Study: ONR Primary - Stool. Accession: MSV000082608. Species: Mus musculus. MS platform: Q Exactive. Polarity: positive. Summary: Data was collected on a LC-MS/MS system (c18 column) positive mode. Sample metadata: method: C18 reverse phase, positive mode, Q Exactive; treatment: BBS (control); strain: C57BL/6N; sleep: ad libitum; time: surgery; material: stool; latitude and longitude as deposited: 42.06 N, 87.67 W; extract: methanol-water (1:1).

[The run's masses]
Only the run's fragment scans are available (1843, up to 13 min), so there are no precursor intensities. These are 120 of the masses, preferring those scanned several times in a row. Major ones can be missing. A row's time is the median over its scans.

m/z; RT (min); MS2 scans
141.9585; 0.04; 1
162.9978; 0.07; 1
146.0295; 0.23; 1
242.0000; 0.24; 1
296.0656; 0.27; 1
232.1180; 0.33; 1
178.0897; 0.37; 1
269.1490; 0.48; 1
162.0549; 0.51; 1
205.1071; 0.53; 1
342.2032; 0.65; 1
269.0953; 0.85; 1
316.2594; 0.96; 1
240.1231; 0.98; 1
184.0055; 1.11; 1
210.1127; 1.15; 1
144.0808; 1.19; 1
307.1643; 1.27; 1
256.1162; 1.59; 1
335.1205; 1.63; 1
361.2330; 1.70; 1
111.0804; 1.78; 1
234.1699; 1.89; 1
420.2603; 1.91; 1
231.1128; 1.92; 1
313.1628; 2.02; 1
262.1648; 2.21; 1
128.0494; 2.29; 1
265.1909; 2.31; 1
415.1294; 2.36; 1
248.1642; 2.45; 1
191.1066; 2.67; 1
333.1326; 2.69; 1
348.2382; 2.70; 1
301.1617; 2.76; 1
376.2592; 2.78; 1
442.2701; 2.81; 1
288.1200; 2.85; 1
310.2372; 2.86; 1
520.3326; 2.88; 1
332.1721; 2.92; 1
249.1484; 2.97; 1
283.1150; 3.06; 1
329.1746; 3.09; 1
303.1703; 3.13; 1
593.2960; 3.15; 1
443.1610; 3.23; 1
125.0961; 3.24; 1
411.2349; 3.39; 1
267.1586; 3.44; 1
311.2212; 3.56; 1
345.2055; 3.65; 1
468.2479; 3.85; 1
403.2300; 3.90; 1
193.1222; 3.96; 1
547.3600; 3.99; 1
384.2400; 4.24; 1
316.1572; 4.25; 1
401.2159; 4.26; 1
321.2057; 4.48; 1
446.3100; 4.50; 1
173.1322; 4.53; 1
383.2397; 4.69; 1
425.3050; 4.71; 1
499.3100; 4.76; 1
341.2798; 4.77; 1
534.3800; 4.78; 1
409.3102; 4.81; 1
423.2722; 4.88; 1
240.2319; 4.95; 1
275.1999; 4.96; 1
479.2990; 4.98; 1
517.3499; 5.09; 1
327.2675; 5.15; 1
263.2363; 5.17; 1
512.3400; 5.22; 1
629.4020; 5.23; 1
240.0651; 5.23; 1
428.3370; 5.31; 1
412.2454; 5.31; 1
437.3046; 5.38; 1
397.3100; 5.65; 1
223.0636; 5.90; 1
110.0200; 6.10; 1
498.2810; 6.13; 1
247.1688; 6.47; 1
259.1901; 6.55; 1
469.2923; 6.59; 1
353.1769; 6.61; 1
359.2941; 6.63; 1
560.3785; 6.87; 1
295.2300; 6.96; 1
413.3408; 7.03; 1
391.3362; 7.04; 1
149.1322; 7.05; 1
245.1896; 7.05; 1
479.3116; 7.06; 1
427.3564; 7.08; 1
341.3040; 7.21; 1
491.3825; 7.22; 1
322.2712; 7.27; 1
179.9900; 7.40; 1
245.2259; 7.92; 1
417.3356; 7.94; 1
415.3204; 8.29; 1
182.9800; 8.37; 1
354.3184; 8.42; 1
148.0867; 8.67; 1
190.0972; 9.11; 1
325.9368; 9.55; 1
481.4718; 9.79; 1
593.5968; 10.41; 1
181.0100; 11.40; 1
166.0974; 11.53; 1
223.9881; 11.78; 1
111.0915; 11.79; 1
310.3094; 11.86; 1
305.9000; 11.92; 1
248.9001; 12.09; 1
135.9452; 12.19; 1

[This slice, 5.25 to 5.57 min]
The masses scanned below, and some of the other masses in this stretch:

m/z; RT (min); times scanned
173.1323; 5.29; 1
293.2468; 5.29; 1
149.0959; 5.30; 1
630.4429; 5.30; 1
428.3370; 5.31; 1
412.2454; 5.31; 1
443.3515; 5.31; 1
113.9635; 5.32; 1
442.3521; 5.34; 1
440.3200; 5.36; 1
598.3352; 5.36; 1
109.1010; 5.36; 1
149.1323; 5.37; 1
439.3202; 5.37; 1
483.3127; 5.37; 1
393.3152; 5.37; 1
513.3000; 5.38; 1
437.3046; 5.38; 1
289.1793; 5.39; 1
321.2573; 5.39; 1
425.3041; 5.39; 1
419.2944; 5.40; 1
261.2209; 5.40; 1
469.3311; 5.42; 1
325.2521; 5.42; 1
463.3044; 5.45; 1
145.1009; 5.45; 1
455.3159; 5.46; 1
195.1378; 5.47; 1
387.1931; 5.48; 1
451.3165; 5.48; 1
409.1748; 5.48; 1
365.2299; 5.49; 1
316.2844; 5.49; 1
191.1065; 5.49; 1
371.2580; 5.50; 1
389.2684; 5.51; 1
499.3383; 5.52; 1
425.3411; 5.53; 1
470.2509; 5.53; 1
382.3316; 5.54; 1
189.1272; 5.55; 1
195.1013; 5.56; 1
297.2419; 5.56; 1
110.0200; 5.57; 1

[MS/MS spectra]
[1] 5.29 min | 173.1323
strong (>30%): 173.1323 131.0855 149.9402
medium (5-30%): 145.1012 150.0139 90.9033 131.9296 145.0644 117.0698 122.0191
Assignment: Ion formula C13H17+; adduct and structure open.

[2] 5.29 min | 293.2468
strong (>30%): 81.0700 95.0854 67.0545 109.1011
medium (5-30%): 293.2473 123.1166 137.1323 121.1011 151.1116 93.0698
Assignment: A weak lead: FA 18:3 methyl ester, C19H32O2, [M+H]+.
Annotated peaks: 67.0545 = C5H7+ | 81.0700 = C6H9+ | 93.0698 = C7H9+ | 95.0854 = C7H11+ | 109.1011 = C8H13+ | 121.1011 = C9H13+ | 123.1166 = C9H15+ | 137.1323 = C10H17+ | 151.1116 = C10H15O+ | 293.2473 = C19H33O2+ precursor

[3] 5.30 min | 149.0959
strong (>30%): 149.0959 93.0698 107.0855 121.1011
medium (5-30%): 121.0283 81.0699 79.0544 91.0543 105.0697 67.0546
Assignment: Ion formula C10H13O+; adduct and structure open.
Annotated peaks: 67.0546 = C5H7+ (C5H6O lost) | 79.0544 = C6H7+ (C4H6O lost) | 81.0699 = C6H9+ (C4H4O lost) | 91.0543 = C7H7+ (C3H6O lost) | 93.0698 = C7H9+ (C3H4O lost) | 105.0697 = C8H9+ (C2H4O lost) | 107.0855 = C8H11+ (C2H2O lost) | 121.1011 = C9H13+ (CO lost) | 149.0959 = C10H13O+ precursor

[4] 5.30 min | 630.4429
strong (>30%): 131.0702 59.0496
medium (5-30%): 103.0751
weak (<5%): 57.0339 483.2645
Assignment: Likely formula C30H60O12 ([M+NH4]+, ion C30H64NO12+).
Annotated peaks: 59.0496 = C3H7O+ | 103.0751 = C5H11O2+ | 131.0702 = C6H11O3+
Ranked candidates for C30H60O12 [M+NH4]+: CC(O)COC(C)COC(C)COC(C)COC(C)COC(C)COC(C)COC(C)COC(C)COC(C)C(=O)O (in silico) 11% | CC(O)COC(C)COC(C)COC(C)COC(C)COC(C)COC(C)COC(C)COC(C)COCCC(=O)O 4% | none of these 85%

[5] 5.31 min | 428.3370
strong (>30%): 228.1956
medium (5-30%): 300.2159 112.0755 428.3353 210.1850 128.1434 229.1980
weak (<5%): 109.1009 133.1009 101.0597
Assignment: Ion formula probably C24H46NO5+. This scan alone may not settle the call.
Annotated peaks: 109.1009 = C8H13+ | 112.0755 = C6H10NO+ | 128.1434 = C8H18N+ | 210.1850 = C13H24NO+ | 228.1956 = C13H26NO2+ | 300.2159 = C16H30NO4+ | 428.3353 = C24H46NO5+ precursor

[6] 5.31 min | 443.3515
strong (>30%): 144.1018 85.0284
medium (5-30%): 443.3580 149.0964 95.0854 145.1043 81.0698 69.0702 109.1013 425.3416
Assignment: Ion formula C29H47O3+; adduct and structure open.
Annotated peaks: 69.0702 = C5H9+ | 81.0698 = C6H9+ | 85.0284 = C4H5O2+ | 95.0854 = C7H11+ | 109.1013 = C8H13+ | 149.0964 = C10H13O+ | 425.3416 = C29H45O2+ (H2O lost)

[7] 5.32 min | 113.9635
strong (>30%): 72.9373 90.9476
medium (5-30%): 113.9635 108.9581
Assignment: Probably not a sample metabolite as such: iron adduct ion, FeC2H4NO+.

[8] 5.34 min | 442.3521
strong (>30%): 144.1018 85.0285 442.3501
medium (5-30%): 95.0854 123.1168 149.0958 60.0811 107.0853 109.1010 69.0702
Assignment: Lipid: CAR 18:1;O (C25H47NO5, [M+H]+).
Annotated peaks: 60.0811 = C3H10N+ | 69.0702 = C5H9+ | 85.0285 = C4H5O2+ | 95.0854 = C7H11+ | 107.0853 = C8H11+ | 109.1010 = C8H13+ | 123.1168 = C9H15+ | 144.1018 = C7H14NO2+ | 149.0958 = C10H13O+ | 442.3501 = C25H48NO5+ precursor

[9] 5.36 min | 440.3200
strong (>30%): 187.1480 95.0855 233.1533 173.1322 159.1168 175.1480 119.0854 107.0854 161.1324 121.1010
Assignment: Formula candidates: C21H46NO8+, score 0.62; C25H46NO3S+, score 0.38. Assuming C21H46NO8+: fragment formulas: 233.1533 C15H21O2+, 187.1480 C14H19+, 175.1480 C13H19+, 173.1322 C13H17+, 161.1324 C12H17+, 159.1168 C12H15+, 121.1010 C9H13+, 119.0854 C9H11+, 107.0854 C8H11+, 95.0855 C7H11+. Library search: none.

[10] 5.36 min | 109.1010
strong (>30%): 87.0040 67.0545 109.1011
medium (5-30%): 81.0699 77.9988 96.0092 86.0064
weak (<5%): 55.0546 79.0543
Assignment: Ion formula C8H13+; adduct and structure open. This scan alone may not settle the call.

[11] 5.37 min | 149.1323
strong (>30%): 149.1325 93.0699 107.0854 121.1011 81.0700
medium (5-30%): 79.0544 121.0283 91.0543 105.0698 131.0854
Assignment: Ion formula C11H17+; adduct and structure open.
Annotated peaks: 79.0544 = C6H7+ (C5H10 lost) | 81.0700 = C6H9+ (C5H8 lost) | 91.0543 = C7H7+ (C4H10 lost) | 93.0699 = C7H9+ (C4H8 lost) | 105.0698 = C8H9+ (C3H8 lost) | 107.0854 = C8H11+ (C3H6 lost) | 121.1011 = C9H13+ (C2H4 lost) | 149.1325 = C11H17+ precursor

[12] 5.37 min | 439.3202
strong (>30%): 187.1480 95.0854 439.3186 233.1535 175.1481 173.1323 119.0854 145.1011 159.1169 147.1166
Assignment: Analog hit: a known compound | CC(=CCCC(C)C1CCC2(C)C3=CCC4C(C)(C)C(=O)CCC4(C)C3CCC12C)C(=O)O | [M+H-H2O]+ | delta +1.9793 | +O -CH2. (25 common, 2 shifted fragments) That gives C29H43O3+. The link is tentative.
Annotated peaks: 95.0854 = C7H11+ | 119.0854 = C9H11+ | 145.1011 = C11H13+ | 147.1166 = C11H15+ | 159.1169 = C12H15+ | 173.1323 = C13H17+ | 175.1481 = C13H19+ | 187.1480 = C14H19+ | 439.3186 = C29H43O3+ precursor

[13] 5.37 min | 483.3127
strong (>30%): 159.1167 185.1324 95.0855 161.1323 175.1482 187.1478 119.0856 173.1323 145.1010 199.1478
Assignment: Ion formula C30H43O5+; adduct and structure open.
Annotated peaks: 95.0855 = C7H11+ | 119.0856 = C9H11+ | 145.1010 = C11H13+ | 159.1167 = C12H15+ | 161.1323 = C12H17+ | 173.1323 = C13H17+ | 175.1482 = C13H19+ | 185.1324 = C14H17+ | 187.1478 = C14H19+ | 199.1478 = C15H19+

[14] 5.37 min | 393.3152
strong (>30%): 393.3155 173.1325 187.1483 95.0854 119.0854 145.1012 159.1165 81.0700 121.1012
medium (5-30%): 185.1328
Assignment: Ion formula C28H41O+; adduct and structure open.
Annotated peaks: 81.0700 = C6H9+ | 95.0854 = C7H11+ | 119.0854 = C9H11+ | 121.1012 = C9H13+ | 145.1012 = C11H13+ | 159.1165 = C12H15+ | 173.1325 = C13H17+ | 185.1328 = C14H17+ | 187.1483 = C14H19+ | 393.3155 = C28H41O+ precursor

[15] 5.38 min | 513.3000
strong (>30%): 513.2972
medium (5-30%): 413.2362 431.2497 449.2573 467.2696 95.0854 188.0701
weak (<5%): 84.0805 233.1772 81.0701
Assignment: Small ions: 95.0854 C7H11+, 84.0805 C5H10N+, 81.0701 C6H9+. Formula: undetermined. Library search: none.

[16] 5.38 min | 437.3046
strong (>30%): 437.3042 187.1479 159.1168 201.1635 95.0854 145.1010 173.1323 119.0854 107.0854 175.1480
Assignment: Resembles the [M+H-H2O]+ spectrum of enoxolone (CC1(C(=O)O)CCC2(C)CCC3(C)C(=CC(=O)C4C5(C)CCC(O)C(C)(C)C5CCC43C)C2C1, m/z 453.3363); the precursor differs by -CH4. 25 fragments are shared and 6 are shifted. That gives C29H41O3+. Treat the relationship as a lead only.
Annotated peaks: 95.0854 = C7H11+ | 107.0854 = C8H11+ | 119.0854 = C9H11+ | 145.1010 = C11H13+ | 159.1168 = C12H15+ | 173.1323 = C13H17+ | 175.1480 = C13H19+ | 187.1479 = C14H19+ | 201.1635 = C15H21+ | 437.3042 = C29H41O3+ precursor

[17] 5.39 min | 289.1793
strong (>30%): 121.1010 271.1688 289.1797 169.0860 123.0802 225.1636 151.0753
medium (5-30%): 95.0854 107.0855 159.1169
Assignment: Ion formula C18H25O3+; adduct and structure open.
Annotated peaks: 95.0854 = C7H11+ | 107.0855 = C8H11+ | 121.1010 = C9H13+ | 123.0802 = C8H11O+ | 151.0753 = C9H11O2+ | 159.1169 = C12H15+ | 169.0860 = C9H13O3+ | 225.1636 = C17H21+ (CH2O2 + H2O lost) | 271.1688 = C18H23O2+ (H2O lost) | 289.1797 = C18H25O3+ precursor

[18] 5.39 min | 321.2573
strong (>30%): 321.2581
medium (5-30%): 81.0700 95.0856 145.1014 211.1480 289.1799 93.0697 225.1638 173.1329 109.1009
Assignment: Ion formula probably C24H33+.
Annotated peaks: 81.0700 = C6H9+ | 93.0697 = C7H9+ | 95.0856 = C7H11+ | 109.1009 = C8H13+ | 145.1014 = C11H13+ | 173.1329 = C13H17+ | 211.1480 = C16H19+ | 225.1638 = C17H21+ (C7H12 lost) | 321.2581 = C24H33+ precursor

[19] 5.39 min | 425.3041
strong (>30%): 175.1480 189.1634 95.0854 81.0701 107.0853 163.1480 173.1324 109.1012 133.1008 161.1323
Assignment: Level 3: related to the [M+H-H2O]+ ion of enoxolone, CC1(C(=O)O)CCC2(C)CCC3(C)C(=CC(=O)C4C5(C)CCC(O)C(C)(C)C5CCC43C)C2C1, with -C2H4 (-28.0313 Da). 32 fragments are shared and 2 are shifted. That gives C28H41O3+. The link is tentative.
Annotated peaks: 81.0701 = C6H9+ | 95.0854 = C7H11+ | 107.0853 = C8H11+ | 109.1012 = C8H13+ | 133.1008 = C10H13+ | 161.1323 = C12H17+ | 163.1480 = C12H19+ | 173.1324 = C13H17+ | 175.1480 = C13H19+ | 189.1634 = C14H21+

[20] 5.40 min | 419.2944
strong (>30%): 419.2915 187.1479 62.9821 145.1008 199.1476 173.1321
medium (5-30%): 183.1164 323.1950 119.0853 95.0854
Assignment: Small ions: 173.1321 C13H17+, 145.1008 C11H13+, 119.0853 C9H11+, 95.0854 C7H11+. Formula: undetermined. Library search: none.

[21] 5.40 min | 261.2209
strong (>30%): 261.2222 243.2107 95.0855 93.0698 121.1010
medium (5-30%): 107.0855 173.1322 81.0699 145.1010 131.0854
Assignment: A weak lead: FA 18:3, C18H30O2, [M+H-H2O]+.
Annotated peaks: 81.0699 = C6H9+ | 93.0698 = C7H9+ | 95.0855 = C7H11+ | 107.0855 = C8H11+ | 121.1010 = C9H13+ | 131.0854 = C10H11+ | 145.1010 = C11H13+ | 173.1322 = C13H17+ (C5H12O lost) | 243.2107 = C18H27+ (H2O lost) | 261.2222 = C18H29O+ precursor

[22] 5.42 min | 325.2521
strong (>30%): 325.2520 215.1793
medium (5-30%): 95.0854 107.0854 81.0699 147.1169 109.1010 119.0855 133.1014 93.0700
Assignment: Ion formula C23H33O+; adduct and structure open.
Annotated peaks: 81.0699 = C6H9+ | 93.0700 = C7H9+ | 95.0854 = C7H11+ | 107.0854 = C8H11+ | 109.1010 = C8H13+ | 119.0855 = C9H11+ | 133.1014 = C10H13+ | 147.1169 = C11H15+ | 215.1793 = C16H23+ | 325.2520 = C23H33O+ precursor

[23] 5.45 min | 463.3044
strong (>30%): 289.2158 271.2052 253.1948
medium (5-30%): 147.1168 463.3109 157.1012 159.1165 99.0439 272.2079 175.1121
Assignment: Ion formula C27H43O6+; adduct and structure open. Likely class: Steroids and steroid derivatives.
Annotated peaks: 99.0439 = C5H7O2+ | 147.1168 = C11H15+ | 157.1012 = C12H13+ | 159.1165 = C12H15+ | 175.1121 = C12H15O+ | 253.1948 = C19H25+ | 271.2052 = C19H27O+ | 289.2158 = C19H29O2+

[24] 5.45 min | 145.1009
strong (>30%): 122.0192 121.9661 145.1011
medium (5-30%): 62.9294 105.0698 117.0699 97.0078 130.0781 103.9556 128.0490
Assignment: Ion formula probably C11H13+. May be an in-source fragment. Some main peaks are unassigned, so the spectrum may be mixed.

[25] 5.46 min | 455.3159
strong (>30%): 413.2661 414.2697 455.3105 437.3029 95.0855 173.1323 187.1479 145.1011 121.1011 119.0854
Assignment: Small ions: 173.1323 C13H17+, 145.1011 C11H13+, 121.1011 C9H13+, 119.0854 C9H11+, 95.0855 C7H11+. Formula: undetermined. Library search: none.

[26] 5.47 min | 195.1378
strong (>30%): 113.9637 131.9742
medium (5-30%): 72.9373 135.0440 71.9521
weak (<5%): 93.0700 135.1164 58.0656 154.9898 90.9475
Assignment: Likely formula C12H18O2 ([M+H]+, ion C12H19O2+). Some main peaks are unassigned, so the spectrum may be mixed.

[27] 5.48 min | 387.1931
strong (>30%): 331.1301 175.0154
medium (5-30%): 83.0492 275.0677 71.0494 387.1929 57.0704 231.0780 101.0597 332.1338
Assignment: Ion formula probably C21H27N2O5+.
Annotated peaks: 57.0704 = C4H9+ | 71.0494 = C4H7O+ | 83.0492 = C5H7O+ | 101.0597 = C5H9O2+ | 331.1301 = C17H19N2O5+ (C4H8 lost) | 387.1929 = C21H27N2O5+ precursor

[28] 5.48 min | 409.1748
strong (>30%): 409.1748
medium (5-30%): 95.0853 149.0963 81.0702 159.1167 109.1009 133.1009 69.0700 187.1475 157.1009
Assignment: Ion formula probably C21H26N2NaO5+. This ion alone may not settle the call.
Annotated peaks: 69.0700 = C5H9+ | 81.0702 = C6H9+ | 95.0853 = C7H11+ | 109.1009 = C8H13+ | 133.1009 = C10H13+ | 149.0963 = C10H13O+ | 157.1009 = C12H13+ | 159.1167 = C12H15+ | 187.1475 = C14H19+ | 409.1748 = C21H26N2NaO5+ precursor

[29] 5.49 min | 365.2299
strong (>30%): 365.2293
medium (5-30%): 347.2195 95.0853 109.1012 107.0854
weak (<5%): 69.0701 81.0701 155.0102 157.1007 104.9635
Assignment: Likely formula C19H34O5 ([M+Na]+, ion C19H34NaO5+).
Annotated peaks: 69.0701 = C5H9+ | 81.0701 = C6H9+ | 95.0853 = C7H11+ | 107.0854 = C8H11+ | 109.1012 = C8H13+ | 157.1007 = C12H13+ | 347.2195 = C19H32NaO4+ (H2O lost) | 365.2293 = C19H34NaO5+ precursor

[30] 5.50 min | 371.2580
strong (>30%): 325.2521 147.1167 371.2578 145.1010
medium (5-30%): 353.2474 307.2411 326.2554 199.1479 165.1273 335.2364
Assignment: Ion formula C24H35O3+; adduct and structure open. Likely class: Steroids and steroid derivatives.
Annotated peaks: 145.1010 = C11H13+ | 147.1167 = C11H15+ | 165.1273 = C11H17O+ | 199.1479 = C15H19+ | 307.2411 = C23H31+ (CH2O2 + H2O lost) | 325.2521 = C23H33O+ (CH2O2 lost) | 335.2364 = C24H31O+ (2 H2O lost) | 353.2474 = C24H33O2+ (H2O lost) | 371.2578 = C24H35O3+ precursor

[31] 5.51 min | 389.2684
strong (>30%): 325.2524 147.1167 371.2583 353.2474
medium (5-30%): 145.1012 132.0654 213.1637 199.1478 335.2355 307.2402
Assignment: Likely formula C24H36O4 ([M+H]+, ion C24H37O4+). Likely class: Steroids and steroid derivatives.
Annotated peaks: 145.1012 = C11H13+ | 147.1167 = C11H15+ | 199.1478 = C15H19+ | 213.1637 = C16H21+ | 325.2524 = C23H33O+ (CH2O2 + H2O lost) | 335.2355 = C24H31O+ (3 H2O lost) | 353.2474 = C24H33O2+ (2 H2O lost) | 371.2583 = C24H35O3+ (H2O lost)
Ranked candidates for C24H36O4 [M+H]+: 3,12-Diketocholanic acid, CC(CCC(=O)O)C1CCC2C3CCC4CC(=O)CCC4(C)C3CC(=O)C12C 48% | 7,12-Dioxo-5beta-cholan-24-oic acid, CC(CCC(=O)O)C1CCC2C3C(=O)CC4CCCCC4(C)C3CC(=O)C12C 4% | CC(CCC(=O)O)C1CCC2C3CCC4CCCC(=O)C4(C)C3CC(=O)C12C 4% | 3,7-Diketocholanic acid, CC(CCC(=O)O)C1CCC2C3C(=O)CC4CC(=O)CCC4(C)C3CCC12C 3% | none of these 41%

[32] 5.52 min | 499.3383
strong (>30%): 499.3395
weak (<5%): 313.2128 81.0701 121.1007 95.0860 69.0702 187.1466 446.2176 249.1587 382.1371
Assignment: Likely formula C29H48O5 ([M+Na]+, ion C29H48NaO5+). Likely class: Steroids and steroid derivatives. This scan alone may not settle the call.
Annotated peaks: 69.0702 = C5H9+ | 81.0701 = C6H9+ | 95.0860 = C7H11+ | 121.1007 = C9H13+ | 313.2128 = C19H30NaO2+ | 499.3395 = C29H48NaO5+ precursor
Ranked candidates for C29H48O5 [M+Na]+: CCC1(O)C2C(CC3C4CCC5CC(O)CCC5(C)C4C(O)CC32C)OC12CC(C)C(C)(C)O2 10% | CCC1(CC)CCC2(OC3CC4C5CCC6CC(O)CCC6(C)C5C(O)CC4(C)C3C2(C)O)O1 6% | CC12CCC(O)CC1CCC1C3CC4OC5(CC(C)(C)C(C)(C)O5)C(C)(O)C4C3(C)CC(O)C12 3% | none of these 81%

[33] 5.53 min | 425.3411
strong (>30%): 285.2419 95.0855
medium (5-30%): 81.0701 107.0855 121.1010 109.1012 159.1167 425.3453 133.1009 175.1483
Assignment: Ion formula C29H45O2+; adduct and structure open.
Annotated peaks: 81.0701 = C6H9+ | 95.0855 = C7H11+ | 107.0855 = C8H11+ | 109.1012 = C8H13+ | 121.1010 = C9H13+ | 133.1009 = C10H13+ | 159.1167 = C12H15+ | 175.1483 = C13H19+ | 425.3453 = C29H45O2+ precursor

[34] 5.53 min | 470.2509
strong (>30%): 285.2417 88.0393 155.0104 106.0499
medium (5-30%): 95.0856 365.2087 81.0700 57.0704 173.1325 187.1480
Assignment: Likely the lipid LPS 14:0 (C20H40NO9P, [M+H]+).
Annotated peaks: 57.0704 = C4H9+ | 81.0700 = C6H9+ | 88.0393 = C3H6NO2+ | 95.0856 = C7H11+ | 106.0499 = C3H8NO3+ | 155.0104 = C3H8O5P+ | 173.1325 = C13H17+ | 187.1480 = C14H19+ | 285.2417 = C17H33O3+ | 365.2087 = C17H34O6P+

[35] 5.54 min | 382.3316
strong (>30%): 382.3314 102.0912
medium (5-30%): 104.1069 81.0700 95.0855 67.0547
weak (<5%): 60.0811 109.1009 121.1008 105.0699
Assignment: Ion formula C23H44NO3+; adduct and structure open. Likely class: Fatty Acyls.
Annotated peaks: 60.0811 = C3H10N+ | 67.0547 = C5H7+ | 81.0700 = C6H9+ | 95.0855 = C7H11+ | 102.0912 = C5H12NO+ | 104.1069 = C5H14NO+ | 109.1009 = C8H13+ | 121.1008 = C9H13+ | 382.3314 = C23H44NO3+ precursor

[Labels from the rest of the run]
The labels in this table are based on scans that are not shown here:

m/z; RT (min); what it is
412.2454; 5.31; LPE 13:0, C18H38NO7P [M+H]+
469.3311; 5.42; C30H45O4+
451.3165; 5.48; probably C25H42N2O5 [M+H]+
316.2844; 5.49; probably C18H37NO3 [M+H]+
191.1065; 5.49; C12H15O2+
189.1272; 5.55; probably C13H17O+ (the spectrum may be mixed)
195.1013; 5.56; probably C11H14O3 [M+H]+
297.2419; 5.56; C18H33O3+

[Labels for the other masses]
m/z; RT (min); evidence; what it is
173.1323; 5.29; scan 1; probably C13H17+
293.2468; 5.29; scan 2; tentatively FA 18:3 methyl ester, C19H32O2 [M+H]+
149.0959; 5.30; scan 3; C10H13O+
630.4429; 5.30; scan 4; probably C30H60O12 [M+NH4]+
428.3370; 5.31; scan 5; tentatively C24H46NO5+
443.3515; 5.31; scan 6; C29H47O3+
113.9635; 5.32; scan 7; probably an iron adduct ion
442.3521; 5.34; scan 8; CAR 18:1;O, C25H47NO5 [M+H]+
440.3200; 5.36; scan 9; unknown
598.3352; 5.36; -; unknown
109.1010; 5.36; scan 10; probably C8H13+
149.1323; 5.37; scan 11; C11H17+
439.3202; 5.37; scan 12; C29H43O3+
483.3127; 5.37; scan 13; C30H43O5+
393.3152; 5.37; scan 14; C28H41O+
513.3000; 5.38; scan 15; unknown
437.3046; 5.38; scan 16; C29H41O3+
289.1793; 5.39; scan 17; C18H25O3+
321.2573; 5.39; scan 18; tentatively C24H33+
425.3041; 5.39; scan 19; C28H41O3+
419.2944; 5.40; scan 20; unknown
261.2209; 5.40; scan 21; tentatively FA 18:3, C18H30O2 [M+H-H2O]+
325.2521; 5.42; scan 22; C23H33O+
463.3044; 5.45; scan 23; C27H43O6+
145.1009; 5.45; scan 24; tentatively C11H13+ (the spectrum may be mixed)
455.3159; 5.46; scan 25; unknown
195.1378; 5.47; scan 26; probably C12H18O2 [M+H]+ (the spectrum may be mixed)
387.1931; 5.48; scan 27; tentatively C21H27N2O5+
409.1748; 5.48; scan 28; tentatively C21H26N2NaO5+
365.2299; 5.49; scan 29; probably C19H34O5 [M+Na]+
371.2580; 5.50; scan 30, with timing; probably [M+H-H2O]+ of the molecule that gives 389.2684 (C24H36O4)
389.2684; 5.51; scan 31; probably C24H36O4 [M+H]+
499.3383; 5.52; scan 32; probably C29H48O5 [M+Na]+
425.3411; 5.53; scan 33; C29H45O2+
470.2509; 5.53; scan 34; likely LPS 14:0, C20H40NO9P [M+H]+
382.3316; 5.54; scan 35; C23H44NO3+
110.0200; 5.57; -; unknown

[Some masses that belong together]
- At 5.51 min, 2 masses probably come from one molecule, C24H36O4: 389.2684 [M+H]+ and 371.2580 [M+H-H2O]+.